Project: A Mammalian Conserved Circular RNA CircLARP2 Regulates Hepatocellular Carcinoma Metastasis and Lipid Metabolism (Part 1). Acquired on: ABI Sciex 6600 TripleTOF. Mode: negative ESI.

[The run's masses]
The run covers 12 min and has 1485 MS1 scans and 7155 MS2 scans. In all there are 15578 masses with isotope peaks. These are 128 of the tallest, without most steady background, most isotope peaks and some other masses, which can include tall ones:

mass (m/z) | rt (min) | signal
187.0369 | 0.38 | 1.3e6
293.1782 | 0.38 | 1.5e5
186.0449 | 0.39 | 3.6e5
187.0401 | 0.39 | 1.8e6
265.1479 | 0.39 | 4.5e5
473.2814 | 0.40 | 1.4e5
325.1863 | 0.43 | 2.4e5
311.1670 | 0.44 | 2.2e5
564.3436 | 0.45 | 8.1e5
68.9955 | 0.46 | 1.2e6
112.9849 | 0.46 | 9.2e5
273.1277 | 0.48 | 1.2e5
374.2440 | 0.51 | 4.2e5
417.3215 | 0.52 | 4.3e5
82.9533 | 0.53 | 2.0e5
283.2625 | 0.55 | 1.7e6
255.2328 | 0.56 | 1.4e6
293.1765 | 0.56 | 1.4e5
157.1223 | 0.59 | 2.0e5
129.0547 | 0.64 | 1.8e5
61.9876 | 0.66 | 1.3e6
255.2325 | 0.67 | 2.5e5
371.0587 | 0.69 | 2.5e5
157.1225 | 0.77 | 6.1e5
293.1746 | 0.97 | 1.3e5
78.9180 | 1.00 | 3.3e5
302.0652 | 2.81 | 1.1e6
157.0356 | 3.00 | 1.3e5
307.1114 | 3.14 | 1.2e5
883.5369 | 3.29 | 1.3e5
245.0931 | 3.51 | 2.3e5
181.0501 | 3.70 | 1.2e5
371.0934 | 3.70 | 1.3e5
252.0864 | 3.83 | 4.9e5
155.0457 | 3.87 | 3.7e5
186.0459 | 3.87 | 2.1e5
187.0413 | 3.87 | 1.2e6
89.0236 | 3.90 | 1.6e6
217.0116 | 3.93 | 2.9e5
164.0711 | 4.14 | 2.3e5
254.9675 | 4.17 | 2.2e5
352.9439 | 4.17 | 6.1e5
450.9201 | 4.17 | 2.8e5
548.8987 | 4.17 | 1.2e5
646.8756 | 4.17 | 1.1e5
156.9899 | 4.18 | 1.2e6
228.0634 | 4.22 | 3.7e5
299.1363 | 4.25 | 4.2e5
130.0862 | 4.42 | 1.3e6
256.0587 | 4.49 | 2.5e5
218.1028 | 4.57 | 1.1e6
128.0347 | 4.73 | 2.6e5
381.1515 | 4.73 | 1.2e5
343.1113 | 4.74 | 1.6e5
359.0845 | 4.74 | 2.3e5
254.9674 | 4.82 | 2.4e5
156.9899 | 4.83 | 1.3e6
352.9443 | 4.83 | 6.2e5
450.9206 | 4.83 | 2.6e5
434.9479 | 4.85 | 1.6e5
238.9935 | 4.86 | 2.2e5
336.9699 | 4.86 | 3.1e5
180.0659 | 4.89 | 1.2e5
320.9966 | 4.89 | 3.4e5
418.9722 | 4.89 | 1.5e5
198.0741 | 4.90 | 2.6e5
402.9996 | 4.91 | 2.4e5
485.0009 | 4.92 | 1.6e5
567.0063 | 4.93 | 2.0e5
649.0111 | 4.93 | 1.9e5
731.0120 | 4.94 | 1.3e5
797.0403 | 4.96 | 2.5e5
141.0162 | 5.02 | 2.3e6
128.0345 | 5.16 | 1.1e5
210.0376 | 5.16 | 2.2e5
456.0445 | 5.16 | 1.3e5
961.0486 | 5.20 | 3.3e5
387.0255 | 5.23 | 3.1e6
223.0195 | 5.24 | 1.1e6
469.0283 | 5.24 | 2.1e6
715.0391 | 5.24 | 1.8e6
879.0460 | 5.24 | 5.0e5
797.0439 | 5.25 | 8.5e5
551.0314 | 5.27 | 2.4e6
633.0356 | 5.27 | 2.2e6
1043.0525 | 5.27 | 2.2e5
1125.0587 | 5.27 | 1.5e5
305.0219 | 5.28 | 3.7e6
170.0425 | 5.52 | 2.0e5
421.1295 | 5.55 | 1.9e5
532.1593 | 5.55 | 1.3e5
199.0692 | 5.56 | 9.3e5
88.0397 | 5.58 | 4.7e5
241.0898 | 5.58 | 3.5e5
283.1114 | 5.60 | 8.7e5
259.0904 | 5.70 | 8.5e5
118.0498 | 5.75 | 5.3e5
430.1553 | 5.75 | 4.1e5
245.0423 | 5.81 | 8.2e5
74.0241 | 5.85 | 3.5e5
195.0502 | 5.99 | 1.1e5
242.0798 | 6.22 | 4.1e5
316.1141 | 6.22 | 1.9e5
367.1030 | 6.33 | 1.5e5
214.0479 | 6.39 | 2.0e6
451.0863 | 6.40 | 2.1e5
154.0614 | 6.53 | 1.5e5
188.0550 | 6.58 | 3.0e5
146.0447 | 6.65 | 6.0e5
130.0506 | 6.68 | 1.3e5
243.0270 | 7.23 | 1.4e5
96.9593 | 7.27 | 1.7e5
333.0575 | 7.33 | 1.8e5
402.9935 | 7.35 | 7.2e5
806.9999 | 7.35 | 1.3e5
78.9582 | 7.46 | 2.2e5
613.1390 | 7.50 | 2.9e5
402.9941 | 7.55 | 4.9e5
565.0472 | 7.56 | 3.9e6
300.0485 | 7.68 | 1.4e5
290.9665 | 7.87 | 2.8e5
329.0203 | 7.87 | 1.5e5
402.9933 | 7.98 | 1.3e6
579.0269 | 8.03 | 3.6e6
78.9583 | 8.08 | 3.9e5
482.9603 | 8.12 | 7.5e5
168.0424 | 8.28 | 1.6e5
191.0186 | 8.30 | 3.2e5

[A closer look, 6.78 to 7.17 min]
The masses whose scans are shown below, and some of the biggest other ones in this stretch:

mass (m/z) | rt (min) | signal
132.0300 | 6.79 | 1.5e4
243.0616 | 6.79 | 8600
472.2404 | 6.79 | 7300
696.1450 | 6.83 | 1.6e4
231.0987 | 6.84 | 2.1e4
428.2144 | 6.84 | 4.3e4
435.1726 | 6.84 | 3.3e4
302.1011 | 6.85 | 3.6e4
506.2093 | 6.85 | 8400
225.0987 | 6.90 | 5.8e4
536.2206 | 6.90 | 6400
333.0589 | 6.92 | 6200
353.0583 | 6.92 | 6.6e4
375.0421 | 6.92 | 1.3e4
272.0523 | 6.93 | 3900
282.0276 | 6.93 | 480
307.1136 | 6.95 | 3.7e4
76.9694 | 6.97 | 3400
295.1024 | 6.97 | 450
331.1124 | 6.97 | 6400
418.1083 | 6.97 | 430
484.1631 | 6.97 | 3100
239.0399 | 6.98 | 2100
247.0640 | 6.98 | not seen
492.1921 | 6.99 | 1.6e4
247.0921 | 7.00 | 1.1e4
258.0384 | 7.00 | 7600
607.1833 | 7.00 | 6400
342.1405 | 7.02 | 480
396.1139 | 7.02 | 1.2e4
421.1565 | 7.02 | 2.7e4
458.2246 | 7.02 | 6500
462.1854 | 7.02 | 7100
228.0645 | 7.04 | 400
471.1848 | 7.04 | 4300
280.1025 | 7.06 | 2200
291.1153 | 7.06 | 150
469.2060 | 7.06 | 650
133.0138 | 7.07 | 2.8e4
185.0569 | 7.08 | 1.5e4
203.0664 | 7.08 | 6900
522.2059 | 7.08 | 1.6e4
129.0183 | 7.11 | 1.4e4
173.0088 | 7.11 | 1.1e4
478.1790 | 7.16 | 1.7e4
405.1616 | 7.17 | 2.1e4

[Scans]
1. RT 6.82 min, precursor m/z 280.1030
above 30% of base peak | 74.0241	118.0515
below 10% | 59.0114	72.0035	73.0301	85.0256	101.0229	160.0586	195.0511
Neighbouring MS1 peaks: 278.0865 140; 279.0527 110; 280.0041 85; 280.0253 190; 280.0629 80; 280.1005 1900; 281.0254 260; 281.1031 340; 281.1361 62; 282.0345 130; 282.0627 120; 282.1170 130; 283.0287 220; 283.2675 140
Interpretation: Precursor loses C6H10O5 to 118.0515. Small ions: 118.0515 C4H8NO3-, 74.0241 C2H4NO2-, 73.0301 C3H5O2-. Often a marker: 74.0241 (glycinate); isomers are possible. Candidate ion formulas, none certain: C10H18NO8-, score 0.84. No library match.

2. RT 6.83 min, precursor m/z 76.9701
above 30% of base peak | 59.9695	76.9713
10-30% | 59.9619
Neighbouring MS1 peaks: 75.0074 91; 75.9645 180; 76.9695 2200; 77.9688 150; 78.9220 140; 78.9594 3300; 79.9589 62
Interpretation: Composition CHO2S-; not identified further. Another ion of the same compound would help confirm this. Some main peaks are unassigned, so the spectrum may be mixed.

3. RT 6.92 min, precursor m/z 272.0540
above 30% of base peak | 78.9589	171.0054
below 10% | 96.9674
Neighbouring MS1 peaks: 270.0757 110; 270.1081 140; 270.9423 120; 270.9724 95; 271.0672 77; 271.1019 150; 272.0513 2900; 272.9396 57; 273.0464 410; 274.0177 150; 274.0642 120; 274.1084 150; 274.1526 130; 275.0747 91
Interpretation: C7H15NO8P-; most likely C7H16NO8P as [M-H]-. No structure assigned.

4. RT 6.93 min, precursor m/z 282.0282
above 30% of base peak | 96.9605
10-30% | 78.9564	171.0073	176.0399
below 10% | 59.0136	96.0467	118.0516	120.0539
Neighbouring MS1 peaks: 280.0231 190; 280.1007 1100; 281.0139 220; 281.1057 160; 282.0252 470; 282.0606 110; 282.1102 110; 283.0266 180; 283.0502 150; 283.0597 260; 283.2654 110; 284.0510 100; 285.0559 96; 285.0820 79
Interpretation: Tentative composition C8H12NO8S-.

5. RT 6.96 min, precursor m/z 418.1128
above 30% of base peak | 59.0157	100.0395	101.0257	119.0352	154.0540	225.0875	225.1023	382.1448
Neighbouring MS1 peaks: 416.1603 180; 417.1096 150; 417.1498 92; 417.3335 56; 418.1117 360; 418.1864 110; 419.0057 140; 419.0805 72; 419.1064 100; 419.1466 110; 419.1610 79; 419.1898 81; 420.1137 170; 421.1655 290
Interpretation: Tentative composition C14H25ClNO11-. This scan alone may not settle the call.

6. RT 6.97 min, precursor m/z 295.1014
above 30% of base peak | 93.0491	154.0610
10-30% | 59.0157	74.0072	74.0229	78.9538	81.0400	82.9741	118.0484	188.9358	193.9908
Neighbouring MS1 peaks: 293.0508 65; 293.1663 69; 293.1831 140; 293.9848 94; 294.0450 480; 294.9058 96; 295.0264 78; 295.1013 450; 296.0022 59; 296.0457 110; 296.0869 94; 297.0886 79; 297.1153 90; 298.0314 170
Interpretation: Tentative composition C10H14F3N4O3-. Another ion of the same compound would help confirm this. Some main peaks are unassigned, so the spectrum may be mixed.

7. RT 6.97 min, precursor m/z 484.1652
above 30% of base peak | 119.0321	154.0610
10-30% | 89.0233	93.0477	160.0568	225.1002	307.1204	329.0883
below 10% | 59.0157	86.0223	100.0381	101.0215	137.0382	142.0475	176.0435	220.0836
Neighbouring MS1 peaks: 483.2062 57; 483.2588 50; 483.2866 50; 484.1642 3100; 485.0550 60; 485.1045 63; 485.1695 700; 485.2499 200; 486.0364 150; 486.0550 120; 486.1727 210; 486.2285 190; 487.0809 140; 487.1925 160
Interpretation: Small ions: 89.0233 C3H5O3-. Often a marker: 89.0233 (lactate); isomers are possible. No formula scored well. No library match.

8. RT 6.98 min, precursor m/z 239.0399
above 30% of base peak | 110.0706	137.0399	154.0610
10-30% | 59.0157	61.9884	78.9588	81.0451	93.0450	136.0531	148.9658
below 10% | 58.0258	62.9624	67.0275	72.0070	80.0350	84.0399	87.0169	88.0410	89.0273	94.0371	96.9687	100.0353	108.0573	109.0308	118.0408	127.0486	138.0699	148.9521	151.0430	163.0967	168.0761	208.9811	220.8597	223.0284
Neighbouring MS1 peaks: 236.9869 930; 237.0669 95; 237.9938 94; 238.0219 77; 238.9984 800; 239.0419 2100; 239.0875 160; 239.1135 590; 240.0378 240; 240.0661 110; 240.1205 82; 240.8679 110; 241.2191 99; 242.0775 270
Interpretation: Small ions: 88.0410 C3H6NO2-, 81.0451 C4H5N2-. No formula scored well. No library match.

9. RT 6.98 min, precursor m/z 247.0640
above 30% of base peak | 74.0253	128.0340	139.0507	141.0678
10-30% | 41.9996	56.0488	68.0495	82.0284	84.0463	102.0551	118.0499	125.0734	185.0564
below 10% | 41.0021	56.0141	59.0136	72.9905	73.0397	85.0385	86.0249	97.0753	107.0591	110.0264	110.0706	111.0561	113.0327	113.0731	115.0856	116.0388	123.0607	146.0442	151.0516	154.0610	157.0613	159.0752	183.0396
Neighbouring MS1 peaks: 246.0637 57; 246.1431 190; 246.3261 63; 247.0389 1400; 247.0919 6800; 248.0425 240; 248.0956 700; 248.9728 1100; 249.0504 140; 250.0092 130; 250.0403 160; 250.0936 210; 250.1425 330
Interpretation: Small ions: 59.0136 C2H3O2-, 56.0141 C2H2NO-. No formula scored well. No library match.

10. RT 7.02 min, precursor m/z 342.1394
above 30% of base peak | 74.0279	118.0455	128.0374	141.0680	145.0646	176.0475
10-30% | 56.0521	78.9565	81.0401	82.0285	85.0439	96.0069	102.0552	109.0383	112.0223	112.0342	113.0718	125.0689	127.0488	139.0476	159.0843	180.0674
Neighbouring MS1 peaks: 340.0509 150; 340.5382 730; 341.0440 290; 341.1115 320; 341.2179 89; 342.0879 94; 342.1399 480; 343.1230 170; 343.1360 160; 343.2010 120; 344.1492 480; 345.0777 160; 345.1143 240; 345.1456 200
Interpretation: Small ions: 113.0718 C5H9N2O-, 102.0552 C4H8NO2-. No formula scored well. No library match.

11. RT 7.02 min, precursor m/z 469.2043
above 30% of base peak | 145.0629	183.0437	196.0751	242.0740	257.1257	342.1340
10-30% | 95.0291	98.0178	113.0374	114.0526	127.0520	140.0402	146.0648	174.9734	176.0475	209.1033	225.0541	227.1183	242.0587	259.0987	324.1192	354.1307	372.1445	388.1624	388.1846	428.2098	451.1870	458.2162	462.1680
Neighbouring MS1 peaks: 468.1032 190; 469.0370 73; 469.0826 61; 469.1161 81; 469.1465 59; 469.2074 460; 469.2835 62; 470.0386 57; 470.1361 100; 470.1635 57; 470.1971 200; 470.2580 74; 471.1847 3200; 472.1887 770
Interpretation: Tentative composition C19H29N6O8-. The spectrum may be mixed.

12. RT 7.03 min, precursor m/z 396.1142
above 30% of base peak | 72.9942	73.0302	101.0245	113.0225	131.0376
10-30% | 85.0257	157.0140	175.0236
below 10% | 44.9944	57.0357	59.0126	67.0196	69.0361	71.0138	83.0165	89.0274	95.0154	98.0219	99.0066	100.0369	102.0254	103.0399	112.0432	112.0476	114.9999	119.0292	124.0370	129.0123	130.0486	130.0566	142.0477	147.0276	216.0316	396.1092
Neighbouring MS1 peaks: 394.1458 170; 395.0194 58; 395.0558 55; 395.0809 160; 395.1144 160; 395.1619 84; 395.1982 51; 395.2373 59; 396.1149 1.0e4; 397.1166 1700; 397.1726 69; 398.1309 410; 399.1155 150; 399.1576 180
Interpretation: C14H22NO12-; most likely C14H23NO12 as [M-H]-. No structure assigned.
Ranked candidates for C14H23NO12 [M-H]-:
- beta-GlcpA-(1->3)-GalpNAc, CC(=O)NC1C(O)OC(CO)C(O)C1OC1OC(C(=O)O)C(O)C(O)C1O 10%
- alpha-GlcNAc-(1->4)-GlcA, CC(=O)NC1C(OC2C(C(=O)O)OC(O)C(O)C2O)OC(CO)C(O)C1O 8%
- other 82%

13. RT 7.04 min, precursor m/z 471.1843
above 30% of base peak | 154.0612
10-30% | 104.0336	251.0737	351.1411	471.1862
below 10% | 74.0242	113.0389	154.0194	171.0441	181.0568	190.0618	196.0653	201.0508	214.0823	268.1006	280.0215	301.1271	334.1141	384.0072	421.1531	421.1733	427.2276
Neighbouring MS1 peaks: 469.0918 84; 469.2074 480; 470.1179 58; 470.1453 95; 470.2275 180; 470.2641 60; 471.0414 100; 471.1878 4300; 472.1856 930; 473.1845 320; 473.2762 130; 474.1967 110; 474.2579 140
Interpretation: Small ions: 154.0612 C6H8N3O2-, 113.0389 C9H5-. Candidate ion formulas, none certain: C24H25F2N4O4-, score 0.08. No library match.

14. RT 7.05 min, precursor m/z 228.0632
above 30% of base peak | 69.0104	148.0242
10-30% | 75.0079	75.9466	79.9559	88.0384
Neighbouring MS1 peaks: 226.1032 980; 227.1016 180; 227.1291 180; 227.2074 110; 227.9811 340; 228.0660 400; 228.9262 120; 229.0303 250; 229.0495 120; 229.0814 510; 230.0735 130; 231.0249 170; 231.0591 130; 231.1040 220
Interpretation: Small ions: 75.0079 C2H3O3-, 69.0104 C2HN2O-. Candidate ion formulas, none certain: C6H15NO6P-, score 0.15. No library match. The spectrum may be mixed.

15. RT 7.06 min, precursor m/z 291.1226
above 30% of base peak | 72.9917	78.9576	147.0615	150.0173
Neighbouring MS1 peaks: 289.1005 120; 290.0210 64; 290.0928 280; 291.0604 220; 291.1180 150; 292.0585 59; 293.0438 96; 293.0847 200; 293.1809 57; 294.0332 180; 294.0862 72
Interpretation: Tentative composition C16H19O5-. Some main peaks are unassigned, so the spectrum may be mixed.

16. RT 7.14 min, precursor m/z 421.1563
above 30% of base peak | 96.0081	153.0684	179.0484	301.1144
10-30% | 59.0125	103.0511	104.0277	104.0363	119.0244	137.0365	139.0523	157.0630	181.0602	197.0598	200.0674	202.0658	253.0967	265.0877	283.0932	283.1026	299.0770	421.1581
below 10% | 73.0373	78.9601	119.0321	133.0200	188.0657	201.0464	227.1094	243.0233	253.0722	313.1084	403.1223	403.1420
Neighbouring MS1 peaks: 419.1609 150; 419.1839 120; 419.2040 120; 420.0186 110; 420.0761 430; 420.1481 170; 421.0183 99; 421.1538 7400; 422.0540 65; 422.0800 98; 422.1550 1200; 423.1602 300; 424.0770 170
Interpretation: C15H25N4O10-; most likely C15H26N4O10 as [M-H]-. No structure assigned. This scan alone may not settle the call.

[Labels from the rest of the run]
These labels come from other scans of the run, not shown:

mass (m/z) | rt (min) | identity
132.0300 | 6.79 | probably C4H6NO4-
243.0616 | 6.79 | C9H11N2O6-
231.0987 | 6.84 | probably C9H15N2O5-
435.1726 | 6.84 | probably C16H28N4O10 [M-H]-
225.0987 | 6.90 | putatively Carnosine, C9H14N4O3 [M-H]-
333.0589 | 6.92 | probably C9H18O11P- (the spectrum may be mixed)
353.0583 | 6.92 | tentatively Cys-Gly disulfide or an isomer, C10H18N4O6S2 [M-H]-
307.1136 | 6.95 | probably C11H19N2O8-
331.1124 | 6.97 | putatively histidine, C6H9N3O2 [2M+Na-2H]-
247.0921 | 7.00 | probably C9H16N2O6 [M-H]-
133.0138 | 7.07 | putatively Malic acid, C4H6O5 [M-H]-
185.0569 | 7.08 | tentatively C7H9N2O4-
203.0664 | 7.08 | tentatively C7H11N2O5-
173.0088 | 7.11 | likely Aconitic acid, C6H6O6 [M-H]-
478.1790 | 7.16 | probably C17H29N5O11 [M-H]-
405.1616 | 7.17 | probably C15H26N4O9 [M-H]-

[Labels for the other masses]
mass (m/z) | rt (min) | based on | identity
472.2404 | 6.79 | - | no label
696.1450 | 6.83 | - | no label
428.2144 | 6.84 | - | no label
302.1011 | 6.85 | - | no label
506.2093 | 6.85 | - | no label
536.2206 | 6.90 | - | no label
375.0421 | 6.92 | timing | probably [M+Na-2H]- of the molecule that gives 353.0583 (tentatively Cys-Gly disulfide or an isomer)
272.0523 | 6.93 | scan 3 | probably C7H16NO8P [M-H]-
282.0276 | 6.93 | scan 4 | tentatively C8H12NO8S-
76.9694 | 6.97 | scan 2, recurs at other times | probably CHO2S- (the spectrum may be mixed) (perhaps background, or a peak's tail)
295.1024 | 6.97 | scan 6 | tentatively C10H14F3N4O3- (the spectrum may be mixed)
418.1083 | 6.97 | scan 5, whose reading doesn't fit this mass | no label
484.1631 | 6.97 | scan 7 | no label
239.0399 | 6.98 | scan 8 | no label
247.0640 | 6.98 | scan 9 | no label
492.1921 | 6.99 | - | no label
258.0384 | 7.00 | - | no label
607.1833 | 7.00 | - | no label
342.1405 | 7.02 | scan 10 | no label
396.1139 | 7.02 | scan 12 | probably C14H23NO12 [M-H]-
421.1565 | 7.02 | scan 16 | probably C15H26N4O10 [M-H]-
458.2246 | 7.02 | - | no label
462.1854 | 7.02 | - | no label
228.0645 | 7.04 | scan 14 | no label
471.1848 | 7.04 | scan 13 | no label
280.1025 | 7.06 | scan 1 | no label
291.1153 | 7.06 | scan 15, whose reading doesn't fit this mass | no label
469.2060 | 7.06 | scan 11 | tentatively C19H29N6O8- (the spectrum may be mixed)
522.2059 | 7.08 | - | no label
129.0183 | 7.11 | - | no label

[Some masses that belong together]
- At 6.92 min, 2 masses probably come from one molecule, tentatively Cys-Gly disulfide or an isomer (C10H18N4O6S2): 353.0583 [M-H]- and 375.0421 [M+Na-2H]-.